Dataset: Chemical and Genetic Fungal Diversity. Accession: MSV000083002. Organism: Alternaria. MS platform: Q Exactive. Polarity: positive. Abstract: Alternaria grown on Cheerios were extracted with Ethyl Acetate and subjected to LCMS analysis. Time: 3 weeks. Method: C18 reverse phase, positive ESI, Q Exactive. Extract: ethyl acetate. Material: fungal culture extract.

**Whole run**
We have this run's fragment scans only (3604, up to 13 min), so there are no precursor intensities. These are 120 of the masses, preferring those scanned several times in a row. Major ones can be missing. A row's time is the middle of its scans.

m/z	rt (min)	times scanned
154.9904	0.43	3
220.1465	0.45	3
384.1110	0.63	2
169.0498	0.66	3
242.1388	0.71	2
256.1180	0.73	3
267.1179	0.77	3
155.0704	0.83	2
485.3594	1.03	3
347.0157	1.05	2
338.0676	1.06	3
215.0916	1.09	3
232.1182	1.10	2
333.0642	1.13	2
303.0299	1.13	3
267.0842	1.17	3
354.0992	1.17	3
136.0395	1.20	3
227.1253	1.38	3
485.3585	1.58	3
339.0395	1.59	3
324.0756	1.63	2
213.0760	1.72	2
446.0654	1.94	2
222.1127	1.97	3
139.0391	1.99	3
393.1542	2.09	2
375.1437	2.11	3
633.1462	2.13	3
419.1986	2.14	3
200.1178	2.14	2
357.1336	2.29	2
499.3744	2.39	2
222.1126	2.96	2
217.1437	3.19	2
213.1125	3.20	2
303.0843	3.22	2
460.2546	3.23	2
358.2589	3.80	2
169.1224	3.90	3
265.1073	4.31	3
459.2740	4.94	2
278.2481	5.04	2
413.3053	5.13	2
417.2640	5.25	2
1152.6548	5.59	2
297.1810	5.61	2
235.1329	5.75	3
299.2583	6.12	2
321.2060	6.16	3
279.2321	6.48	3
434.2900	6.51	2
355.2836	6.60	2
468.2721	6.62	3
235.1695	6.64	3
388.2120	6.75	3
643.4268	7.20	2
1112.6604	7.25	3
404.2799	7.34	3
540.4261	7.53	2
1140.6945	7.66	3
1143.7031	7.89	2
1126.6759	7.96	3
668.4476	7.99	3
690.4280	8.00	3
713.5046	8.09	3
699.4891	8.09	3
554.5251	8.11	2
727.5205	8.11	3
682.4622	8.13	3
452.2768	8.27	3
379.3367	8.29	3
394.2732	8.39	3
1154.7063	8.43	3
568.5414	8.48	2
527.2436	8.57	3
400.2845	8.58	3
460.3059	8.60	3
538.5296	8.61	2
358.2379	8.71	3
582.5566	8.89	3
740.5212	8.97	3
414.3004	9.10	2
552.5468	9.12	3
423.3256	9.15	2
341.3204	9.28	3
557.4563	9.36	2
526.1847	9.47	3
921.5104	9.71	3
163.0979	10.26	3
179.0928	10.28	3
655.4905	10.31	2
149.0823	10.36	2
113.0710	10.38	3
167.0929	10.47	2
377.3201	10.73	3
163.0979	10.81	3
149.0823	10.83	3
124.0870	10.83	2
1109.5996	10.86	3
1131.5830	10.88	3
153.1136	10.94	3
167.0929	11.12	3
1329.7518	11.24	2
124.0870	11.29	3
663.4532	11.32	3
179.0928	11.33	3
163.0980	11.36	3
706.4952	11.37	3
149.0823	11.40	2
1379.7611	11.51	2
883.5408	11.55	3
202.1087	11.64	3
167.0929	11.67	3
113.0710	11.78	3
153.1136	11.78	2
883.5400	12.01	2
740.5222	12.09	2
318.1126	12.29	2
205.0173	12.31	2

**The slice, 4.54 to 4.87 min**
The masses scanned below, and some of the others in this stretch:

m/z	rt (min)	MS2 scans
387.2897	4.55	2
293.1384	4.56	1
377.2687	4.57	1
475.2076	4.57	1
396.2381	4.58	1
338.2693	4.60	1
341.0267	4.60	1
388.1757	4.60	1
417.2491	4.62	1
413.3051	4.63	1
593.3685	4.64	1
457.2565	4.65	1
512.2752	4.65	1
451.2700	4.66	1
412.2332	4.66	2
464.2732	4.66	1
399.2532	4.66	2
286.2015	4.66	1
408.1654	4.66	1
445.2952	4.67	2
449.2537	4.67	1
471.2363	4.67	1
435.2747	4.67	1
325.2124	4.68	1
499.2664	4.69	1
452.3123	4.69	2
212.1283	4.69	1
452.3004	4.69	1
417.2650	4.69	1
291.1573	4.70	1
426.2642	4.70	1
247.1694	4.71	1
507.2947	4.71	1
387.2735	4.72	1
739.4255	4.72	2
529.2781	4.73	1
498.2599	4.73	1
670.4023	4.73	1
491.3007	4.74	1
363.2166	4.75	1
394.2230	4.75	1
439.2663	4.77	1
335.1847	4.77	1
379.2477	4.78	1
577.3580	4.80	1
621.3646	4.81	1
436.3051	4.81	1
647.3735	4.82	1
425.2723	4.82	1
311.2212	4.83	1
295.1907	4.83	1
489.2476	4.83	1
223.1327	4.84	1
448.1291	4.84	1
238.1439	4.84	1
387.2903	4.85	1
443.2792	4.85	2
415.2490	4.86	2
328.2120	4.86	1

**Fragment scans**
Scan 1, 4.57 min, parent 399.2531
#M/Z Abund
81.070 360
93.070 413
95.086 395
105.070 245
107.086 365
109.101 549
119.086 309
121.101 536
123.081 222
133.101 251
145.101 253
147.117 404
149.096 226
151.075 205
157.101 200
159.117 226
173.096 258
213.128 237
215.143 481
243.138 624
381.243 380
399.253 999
Composition C25H35O4+; not identified further.
Annotated peaks: 399.253 precursor; 381.243 C25H33O3+ loss of H2O; 243.138 C16H19O2+; 215.143 C15H19O+; 213.128 C15H17O+; 173.096 C12H13O+; 159.117 C12H15+; 157.101 C12H13+; 151.075 C9H11O2+; 149.096 C10H13O+; 147.117 C11H15+; 145.101 C11H13+; 133.101 C10H13+; 123.081 C8H11O+; 119.086 C9H11+; 109.101 C8H13+; 107.086 C8H11+; 105.070 C8H9+; 95.086 C7H11+; 93.070 C7H9+; 81.070 C6H9+

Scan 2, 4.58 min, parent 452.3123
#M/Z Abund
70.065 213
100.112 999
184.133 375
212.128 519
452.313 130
C24H42N3O5+; most likely C24H41N3O5 as [M+H]+. No structure assigned. Class: Peptidomimetics.
Annotated peaks: 452.313 precursor; 212.128 C11H18NO3+; 184.133 C10H18NO2+; 100.112 C6H14N+; 70.065 C4H8N+

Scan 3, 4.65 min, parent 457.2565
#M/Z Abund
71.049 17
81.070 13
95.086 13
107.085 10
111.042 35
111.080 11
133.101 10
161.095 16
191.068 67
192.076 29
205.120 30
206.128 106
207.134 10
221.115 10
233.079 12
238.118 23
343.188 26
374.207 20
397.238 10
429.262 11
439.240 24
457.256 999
C25H38NaO6+; most likely C25H38O6 as [M+Na]+. No structure assigned. A better scan would help confirm this.
Annotated peaks: 457.256 precursor; 429.262 C24H38NaO5+ loss of CO; 397.238 C25H33O4+; 374.207 C20H31NaO5+•; 343.188 C19H28NaO4+; 233.079 C11H14NaO4+; 221.115 C11H18NaO3+; 205.120 C11H18NaO2+; 191.068 C9H12NaO3+; 161.095 C9H14NaO+; 133.101 C10H13+; 111.080 C7H11O+; 111.042 C4H8NaO2+; 107.085 C8H11+; 95.086 C7H11+; 81.070 C6H9+; 71.049 C4H7O+

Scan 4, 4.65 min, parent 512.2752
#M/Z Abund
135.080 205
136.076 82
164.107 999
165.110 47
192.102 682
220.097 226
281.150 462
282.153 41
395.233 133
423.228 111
C28H38N3O6+; most likely C28H37N3O6 as [M+H]+. No structure assigned. Class: Carboxylic acids and derivatives.
Annotated peaks: 423.228 C25H31N2O4+ loss of C3H7NO2; 395.233 C24H31N2O3+; 281.150 C14H21N2O4+; 220.097 C12H14NO3+; 192.102 C11H14NO2+; 164.107 C10H14NO+; 136.076 C8H10NO+; 135.080 C9H11O+

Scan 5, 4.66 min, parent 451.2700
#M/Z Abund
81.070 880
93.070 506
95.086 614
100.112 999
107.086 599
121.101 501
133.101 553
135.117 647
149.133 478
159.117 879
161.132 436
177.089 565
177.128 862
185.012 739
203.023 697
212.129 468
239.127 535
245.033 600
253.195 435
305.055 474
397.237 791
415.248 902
Best ion formula, uncertain: C25H39O7+.
Annotated peaks: 415.248 C25H35O5+ loss of 2 H2O; 397.237 C25H33O4+ loss of 3 H2O; 253.195 C19H25+; 239.127 C13H19O4+; 177.128 C12H17O+; 161.132 C12H17+; 159.117 C12H15+; 149.133 C11H17+; 135.117 C10H15+; 133.101 C10H13+; 107.086 C8H11+; 95.086 C7H11+; 93.070 C7H9+; 81.070 C6H9+

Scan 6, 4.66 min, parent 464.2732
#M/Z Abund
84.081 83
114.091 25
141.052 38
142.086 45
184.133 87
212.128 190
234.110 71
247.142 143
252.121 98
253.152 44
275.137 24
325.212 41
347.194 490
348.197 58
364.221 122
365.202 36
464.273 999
C22H39N3NaO6+; most likely C22H39N3O6 as [M+Na]+. No structure assigned.
Annotated peaks: 464.273 precursor; 364.221 C17H31N3NaO4+; 347.194 C17H28N2NaO4+; 325.212 C17H29N2O4+; 275.137 C13H20N2NaO3+; 253.152 C11H22N2NaO3+; 252.121 C11H19NNaO4+; 247.142 C12H20N2NaO2+; 234.110 C11H17NNaO3+; 212.128 C11H18NO3+; 184.133 C10H18NO2+; 142.086 C7H12NO2+; 141.052 C5H10NaO3+; 114.091 C6H12NO+; 84.081 C5H10N+

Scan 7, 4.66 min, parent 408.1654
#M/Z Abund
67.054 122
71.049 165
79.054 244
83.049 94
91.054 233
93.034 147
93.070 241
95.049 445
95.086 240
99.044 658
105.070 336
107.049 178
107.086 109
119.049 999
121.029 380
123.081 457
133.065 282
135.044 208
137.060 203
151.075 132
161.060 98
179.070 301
C20H26NO8+; most likely C20H22O8 as [M+NH4]+. No structure assigned.
Annotated peaks: 179.070 C10H11O3+; 161.060 C10H9O2+; 151.075 C9H11O2+; 137.060 C8H9O2+; 135.044 C8H7O2+; 133.065 C9H9O+; 123.081 C8H11O+; 121.029 C7H5O2+; 119.049 C8H7O+; 107.086 C8H11+; 107.049 C7H7O+; 105.070 C8H9+; 99.044 C5H7O2+; 95.086 C7H11+; 95.049 C6H7O+; 93.070 C7H9+; 93.034 C6H5O+; 91.054 C7H7+; 83.049 C5H7O+; 79.054 C6H7+; 71.049 C4H7O+; 67.054 C5H7+

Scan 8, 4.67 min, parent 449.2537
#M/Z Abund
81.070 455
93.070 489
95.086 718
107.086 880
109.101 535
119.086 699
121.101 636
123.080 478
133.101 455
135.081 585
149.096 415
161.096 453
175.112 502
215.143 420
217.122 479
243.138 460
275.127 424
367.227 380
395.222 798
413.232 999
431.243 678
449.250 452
Composition C25H37O7+; not identified further.
Annotated peaks: 449.250 precursor; 431.243 C25H35O6+ loss of H2O; 413.232 C25H33O5+ loss of 2 H2O; 395.222 C25H31O4+ loss of 3 H2O; 367.227 C24H31O3+; 275.127 C16H19O4+; 243.138 C16H19O2+; 217.122 C14H17O2+; 215.143 C15H19O+; 175.112 C12H15O+; 161.096 C11H13O+; 149.096 C10H13O+; 135.081 C9H11O+; 133.101 C10H13+; 123.080 C8H11O+; 119.086 C9H11+; 109.101 C8H13+; 107.086 C8H11+; 95.086 C7H11+; 93.070 C7H9+; 81.070 C6H9+

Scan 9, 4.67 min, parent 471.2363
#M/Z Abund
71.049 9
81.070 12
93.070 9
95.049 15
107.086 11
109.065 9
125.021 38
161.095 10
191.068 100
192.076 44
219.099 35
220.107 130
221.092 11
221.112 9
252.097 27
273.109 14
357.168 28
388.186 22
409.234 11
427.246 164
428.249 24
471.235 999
C25H36NaO7+; most likely C25H36O7 as [M+Na]+. No structure assigned.
Annotated peaks: 471.235 precursor; 427.246 C24H36NaO5+ loss of CO2; 409.234 C24H34NaO4+ loss of CH2O3; 388.186 C20H29NaO6+•; 357.168 C19H26NaO5+; 273.109 C14H18NaO4+; 219.099 C11H16NaO3+; 191.068 C9H12NaO3+; 161.095 C11H13O+; 125.021 C4H6NaO3+; 109.065 C7H9O+; 107.086 C8H11+; 95.049 C6H7O+; 93.070 C7H9+; 81.070 C6H9+; 71.049 C4H7O+

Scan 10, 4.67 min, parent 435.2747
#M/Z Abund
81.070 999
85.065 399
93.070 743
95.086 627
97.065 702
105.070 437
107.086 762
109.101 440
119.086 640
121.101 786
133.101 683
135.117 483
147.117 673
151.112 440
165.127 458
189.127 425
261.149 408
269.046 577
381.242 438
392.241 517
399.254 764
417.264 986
Elutes with scan 3, and the two masses fit one molecule, C25H38O6, as [M+Na]+ there and [M+H]+ here. That would make the ion C25H39O6+.
Annotated peaks: 417.264 C25H37O5+ loss of H2O; 399.254 C25H35O4+ loss of 2 H2O; 381.242 C25H33O3+ loss of 3 H2O; 261.149 C16H21O3+; 189.127 C13H17O+; 165.127 C11H17O+; 151.112 C10H15O+; 147.117 C11H15+; 135.117 C10H15+; 133.101 C10H13+; 119.086 C9H11+; 109.101 C8H13+; 107.086 C8H11+; 105.070 C8H9+; 97.065 C6H9O+; 95.086 C7H11+; 93.070 C7H9+; 85.065 C5H9O+; 81.070 C6H9+

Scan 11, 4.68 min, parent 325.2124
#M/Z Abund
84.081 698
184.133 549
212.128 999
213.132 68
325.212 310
Tentative formulas, best first: C17H29N2O4+, score 0.80. If right, neutral C17H28N2O4, [M+H]+. Under C17H29N2O4+: assigned ions: 212.128 C11H18NO3+, 184.133 C10H18NO2+, 84.081 C5H10N+.

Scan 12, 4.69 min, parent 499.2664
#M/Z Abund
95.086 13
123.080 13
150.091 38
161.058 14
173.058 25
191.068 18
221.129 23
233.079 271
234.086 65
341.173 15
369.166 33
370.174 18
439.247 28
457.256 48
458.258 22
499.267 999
C27H40NaO7+; most likely C27H40O7 as [M+Na]+. No structure assigned.
Annotated peaks: 499.267 precursor; 457.256 C25H38NaO6+ loss of C2H2O; 369.166 C20H26NaO5+; 341.173 C19H26NaO4+; 234.086 C11H15NaO4+•; 233.079 C11H14NaO4+; 191.068 C9H12NaO3+; 173.058 C9H10NaO2+; 161.058 C8H10NaO2+; 123.080 C8H11O+; 95.086 C7H11+

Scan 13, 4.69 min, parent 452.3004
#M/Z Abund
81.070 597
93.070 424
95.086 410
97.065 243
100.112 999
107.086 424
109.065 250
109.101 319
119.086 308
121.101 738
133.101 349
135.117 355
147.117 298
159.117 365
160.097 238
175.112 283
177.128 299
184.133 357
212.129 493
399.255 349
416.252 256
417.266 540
Elutes with scan 3, and the two masses fit one molecule, C25H38O6, as [M+Na]+ there and [M+NH4]+ here. That would make the ion C25H42NO6+.
Annotated peaks: 399.255 C25H35O4+ loss of 2 H2O + NH3; 212.129 C11H18NO3+; 184.133 C10H18NO2+; 177.128 C12H17O+; 175.112 C12H15O+; 160.097 C7H14NO3+; 159.117 C12H15+; 147.117 C11H15+; 135.117 C10H15+; 133.101 C10H13+; 119.086 C9H11+; 109.101 C8H13+; 109.065 C7H9O+; 107.086 C8H11+; 97.065 C6H9O+; 95.086 C7H11+; 93.070 C7H9+; 81.070 C6H9+

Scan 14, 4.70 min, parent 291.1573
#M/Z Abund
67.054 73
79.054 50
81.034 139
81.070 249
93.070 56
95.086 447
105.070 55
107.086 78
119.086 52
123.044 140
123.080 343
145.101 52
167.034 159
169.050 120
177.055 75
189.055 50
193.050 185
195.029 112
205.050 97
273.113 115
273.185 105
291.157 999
Best ion formula, uncertain: C15H24NaO4+. Another ion of the same compound would help confirm this.
Annotated peaks: 291.157 precursor; 169.050 C8H9O4+; 145.101 C11H13+; 123.080 C8H11O+; 123.044 C7H7O2+; 119.086 C9H11+; 107.086 C8H11+; 105.070 C8H9+; 95.086 C7H11+; 93.070 C7H9+; 81.070 C6H9+; 81.034 C5H5O+; 79.054 C6H7+; 67.054 C5H7+

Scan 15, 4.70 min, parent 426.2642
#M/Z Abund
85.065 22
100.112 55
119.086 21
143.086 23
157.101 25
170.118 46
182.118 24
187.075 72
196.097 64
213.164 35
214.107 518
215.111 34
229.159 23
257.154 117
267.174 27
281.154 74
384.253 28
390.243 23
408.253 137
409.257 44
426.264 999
Composition C26H36NO4+; not identified further.
Annotated peaks: 426.264 precursor; 408.253 C26H34NO3+ loss of H2O; 390.243 C26H32NO2+ loss of 2 H2O; 384.253 C24H34NO3+ loss of C2H2O; 281.154 C19H21O2+; 267.174 C19H23O+; 257.154 C17H21O2+; 229.159 C16H21O+; 214.107 C10H16NO4+; 213.164 C16H21+; 196.097 C10H14NO3+; 187.075 C12H11O2+; 182.118 C10H16NO2+; 170.118 C9H16NO2+; 157.101 C12H13+; 143.086 C11H11+; 119.086 C9H11+; 100.112 C6H14N+; 85.065 C5H9O+

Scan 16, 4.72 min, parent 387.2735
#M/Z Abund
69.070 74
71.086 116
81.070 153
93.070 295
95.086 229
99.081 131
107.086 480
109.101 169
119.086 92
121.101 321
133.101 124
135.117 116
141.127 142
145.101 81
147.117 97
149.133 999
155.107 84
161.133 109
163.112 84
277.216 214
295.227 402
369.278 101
Best ion formula, uncertain: C21H39O6+.
Annotated peaks: 295.227 C18H31O3+ loss of C3H8O3; 277.216 C18H29O2+; 163.112 C11H15O+; 161.133 C12H17+; 155.107 C9H15O2+; 149.133 C11H17+; 147.117 C11H15+; 145.101 C11H13+; 141.127 C9H17O+; 135.117 C10H15+; 133.101 C10H13+; 119.086 C9H11+; 109.101 C8H13+; 107.086 C8H11+; 99.081 C6H11O+; 95.086 C7H11+; 93.070 C7H9+; 81.070 C6H9+; 71.086 C5H11+; 69.070 C5H9+

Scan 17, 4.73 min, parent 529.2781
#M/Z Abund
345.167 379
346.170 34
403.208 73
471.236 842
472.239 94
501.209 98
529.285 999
Tentative formulas, best first: C23H46O11P+, score 0.44.

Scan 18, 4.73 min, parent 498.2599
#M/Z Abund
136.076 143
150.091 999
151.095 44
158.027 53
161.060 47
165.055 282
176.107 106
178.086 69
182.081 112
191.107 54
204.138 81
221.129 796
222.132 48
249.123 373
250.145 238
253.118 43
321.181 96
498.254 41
C27H36N3O6+; most likely C27H35N3O6 as [M+H]+. No structure assigned.
Annotated peaks: 498.254 precursor; 321.181 C17H25N2O4+; 253.118 C12H17N2O4+; 250.145 C14H20NO3+; 249.123 C13H17N2O3+; 221.129 C12H17N2O2+; 204.138 C13H18NO+; 191.107 C12H15O2+; 182.081 C9H12NO3+; 178.086 C10H12NO2+; 176.107 C11H14NO+; 165.055 C9H9O3+; 161.060 C10H9O2+; 150.091 C9H12NO+; 136.076 C8H10NO+
Chance of each structure for C27H35N3O6 [M+H]+: COc1ccc(CC(N)C(=O)NC(C)C(=O)NC(Cc2ccc(OCC=C(C)C)cc2)C(=O)O)cc1 (in silico) (11%); none of these (89%)

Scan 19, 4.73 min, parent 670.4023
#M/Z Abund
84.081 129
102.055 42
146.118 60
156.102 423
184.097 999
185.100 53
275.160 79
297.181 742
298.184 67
By mass alone: 156.102 C8H14NO2+, 146.118 C7H16NO2+, 84.081 C5H10N+.

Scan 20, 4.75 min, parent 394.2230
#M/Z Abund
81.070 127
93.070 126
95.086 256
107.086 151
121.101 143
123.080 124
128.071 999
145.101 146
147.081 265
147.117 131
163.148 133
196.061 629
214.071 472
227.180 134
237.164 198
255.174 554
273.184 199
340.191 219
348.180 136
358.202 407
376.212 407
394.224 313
Composition C21H32NO6+; not identified further.
Annotated peaks: 394.224 precursor; 376.212 C21H30NO5+ loss of H2O; 358.202 C21H28NO4+ loss of 2 H2O; 348.180 C19H26NO5+ loss of C2H6O; 340.191 C21H26NO3+ loss of 3 H2O; 273.184 C18H25O2+; 255.174 C18H23O+; 237.164 C18H21+; 227.180 C17H23+; 214.071 C9H12NO5+; 196.061 C9H10NO4+; 163.148 C12H19+; 147.117 C11H15+; 147.081 C10H11O+; 145.101 C11H13+; 128.071 C6H10NO2+; 123.080 C8H11O+; 107.086 C8H11+; 95.086 C7H11+; 93.070 C7H9+; 81.070 C6H9+

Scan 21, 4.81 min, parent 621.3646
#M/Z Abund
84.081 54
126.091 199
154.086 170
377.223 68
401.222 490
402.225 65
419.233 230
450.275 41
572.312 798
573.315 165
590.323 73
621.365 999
By mass alone: 154.086 C8H12NO2+, 126.091 C7H12NO+, 84.081 C5H10N+.

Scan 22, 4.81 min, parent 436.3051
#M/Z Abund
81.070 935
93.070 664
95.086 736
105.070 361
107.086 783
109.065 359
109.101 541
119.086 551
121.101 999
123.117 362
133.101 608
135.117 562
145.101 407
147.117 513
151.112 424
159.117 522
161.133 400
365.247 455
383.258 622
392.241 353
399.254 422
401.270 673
Composition C25H42NO5+; not identified further. Class: Prenol lipids.
Annotated peaks: 401.270 C25H37O4+ loss of H2O + NH3; 383.258 C25H35O3+ loss of 2 H2O + NH3; 365.247 C25H33O2+; 161.133 C12H17+; 159.117 C12H15+; 151.112 C10H15O+; 147.117 C11H15+; 145.101 C11H13+; 135.117 C10H15+; 133.101 C10H13+; 123.117 C9H15+; 119.086 C9H11+; 109.101 C8H13+; 109.065 C7H9O+; 107.086 C8H11+; 105.070 C8H9+; 95.086 C7H11+; 93.070 C7H9+; 81.070 C6H9+

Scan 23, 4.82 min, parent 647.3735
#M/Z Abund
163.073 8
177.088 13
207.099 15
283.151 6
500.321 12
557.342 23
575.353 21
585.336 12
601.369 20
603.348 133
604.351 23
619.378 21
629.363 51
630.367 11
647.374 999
C30H52N6NaO8+; most likely C30H52N6O8 as [M+Na]+. No structure assigned.
Annotated peaks: 647.374 precursor; 629.363 C30H50N6NaO7+ loss of H2O; 619.378 C29H52N6NaO7+ loss of CO; 601.369 C29H50N6NaO6+ loss of CH2O2; 585.336 C28H46N6NaO6+ loss of C2H6O2; 575.353 C27H48N6NaO6+ loss of C3H4O2; 557.342 C27H46N6NaO5+ loss of C3H6O3

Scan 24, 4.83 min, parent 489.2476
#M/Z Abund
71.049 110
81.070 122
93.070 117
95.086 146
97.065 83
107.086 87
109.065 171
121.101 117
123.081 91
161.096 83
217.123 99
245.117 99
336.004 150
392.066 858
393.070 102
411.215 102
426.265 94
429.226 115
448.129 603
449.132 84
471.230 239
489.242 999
Mass differences fit C2H4O2 to 429.226. By mass alone: 123.081 C8H11O+, 109.065 C7H9O+, 107.086 C8H11+, 97.065 C6H9O+, 95.086 C7H11+, 93.070 C7H9+, 81.070 C6H9+, 71.049 C4H7O+.

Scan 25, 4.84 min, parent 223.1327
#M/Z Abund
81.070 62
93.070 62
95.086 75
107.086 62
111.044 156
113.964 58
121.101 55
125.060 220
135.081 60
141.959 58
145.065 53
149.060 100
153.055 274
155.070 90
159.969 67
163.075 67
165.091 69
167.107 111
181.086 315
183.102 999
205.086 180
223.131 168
Composition C13H19O3+; not identified further.
Annotated peaks: 223.131 precursor; 183.102 C10H15O3+ loss of C3H4; 181.086 C10H13O3+ loss of C3H6; 167.107 C10H15O2+ loss of C3H4O; 165.091 C10H13O2+ loss of C3H6O; 163.075 C10H11O2+ loss of C3H8O; 155.070 C8H11O3+ loss of C5H8; 153.055 C8H9O3+ loss of C5H10; 149.060 C9H9O2+ loss of C4H10O; 145.065 C10H9O+; 135.081 C9H11O+ loss of C4H8O2; 125.060 C7H9O2+ loss of C6H10O; 111.044 C6H7O2+; 107.086 C8H11+; 95.086 C7H11+; 93.070 C7H9+; 81.070 C6H9+

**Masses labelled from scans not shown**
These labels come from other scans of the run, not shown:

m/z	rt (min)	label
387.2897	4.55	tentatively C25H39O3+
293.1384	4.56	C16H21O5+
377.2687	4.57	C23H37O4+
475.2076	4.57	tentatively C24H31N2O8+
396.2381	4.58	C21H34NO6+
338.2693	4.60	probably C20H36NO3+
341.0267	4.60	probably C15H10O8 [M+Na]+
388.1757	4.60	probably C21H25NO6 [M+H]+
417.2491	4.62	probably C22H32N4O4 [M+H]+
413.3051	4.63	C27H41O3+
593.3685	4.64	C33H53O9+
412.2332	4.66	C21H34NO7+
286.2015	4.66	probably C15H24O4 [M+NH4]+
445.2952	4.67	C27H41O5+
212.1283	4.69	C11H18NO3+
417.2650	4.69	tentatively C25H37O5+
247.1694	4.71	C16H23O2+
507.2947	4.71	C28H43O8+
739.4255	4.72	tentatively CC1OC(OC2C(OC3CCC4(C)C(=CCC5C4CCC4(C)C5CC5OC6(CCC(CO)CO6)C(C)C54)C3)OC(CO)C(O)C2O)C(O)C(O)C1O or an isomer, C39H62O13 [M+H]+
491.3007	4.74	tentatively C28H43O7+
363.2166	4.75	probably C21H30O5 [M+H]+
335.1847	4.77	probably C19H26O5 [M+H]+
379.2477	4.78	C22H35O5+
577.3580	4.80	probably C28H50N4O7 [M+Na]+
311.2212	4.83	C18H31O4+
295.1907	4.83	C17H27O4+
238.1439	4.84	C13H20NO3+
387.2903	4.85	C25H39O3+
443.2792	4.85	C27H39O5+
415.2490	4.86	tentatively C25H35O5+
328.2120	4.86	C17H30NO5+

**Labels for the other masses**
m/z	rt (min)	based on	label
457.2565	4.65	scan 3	probably C25H38O6 [M+Na]+
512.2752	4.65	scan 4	probably C28H37N3O6 [M+H]+
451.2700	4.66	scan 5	tentatively C25H39O7+
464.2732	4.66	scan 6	probably C22H39N3O6 [M+Na]+
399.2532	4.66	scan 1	C25H35O4+
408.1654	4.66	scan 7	probably C20H22O8 [M+NH4]+
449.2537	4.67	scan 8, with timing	probably [M+H]+ of the molecule that gives 471.2363 (C25H36O7)
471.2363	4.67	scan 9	probably C25H36O7 [M+Na]+
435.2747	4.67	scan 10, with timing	probably [M+H]+ of the molecule that gives 457.2565 (C25H38O6)
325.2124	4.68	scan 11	unknown
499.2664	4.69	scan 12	probably C27H40O7 [M+Na]+
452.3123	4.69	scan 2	probably C24H41N3O5 [M+H]+
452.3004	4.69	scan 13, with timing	probably [M+NH4]+ of the molecule that gives 457.2565 (C25H38O6)
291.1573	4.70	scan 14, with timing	probably [M+Na]+ of the molecule that gives 286.2015 (C15H24O4)
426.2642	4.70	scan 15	C26H36NO4+
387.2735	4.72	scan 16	tentatively C21H39O6+
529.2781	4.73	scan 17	unknown
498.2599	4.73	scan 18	probably C27H35N3O6 [M+H]+
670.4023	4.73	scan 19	unknown
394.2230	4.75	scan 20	C21H32NO6+
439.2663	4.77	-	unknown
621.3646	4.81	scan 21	unknown
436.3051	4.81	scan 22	C25H42NO5+
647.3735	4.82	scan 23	probably C30H52N6O8 [M+Na]+
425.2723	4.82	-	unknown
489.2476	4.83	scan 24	unknown
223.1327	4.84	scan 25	C13H19O3+
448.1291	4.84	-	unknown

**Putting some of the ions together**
- At 4.65 min, 3 masses probably come from one molecule, C25H38O6: 457.2565 [M+Na]+, 435.2747 [M+H]+ and 452.3004 [M+NH4]+.
- At 4.66 min, 2 masses probably come from one molecule, C15H24O4: 286.2015 [M+NH4]+ and 291.1573 [M+Na]+.
- At 4.67 min, 2 masses probably come from one molecule, C25H36O7: 471.2363 [M+Na]+ and 449.2537 [M+H]+.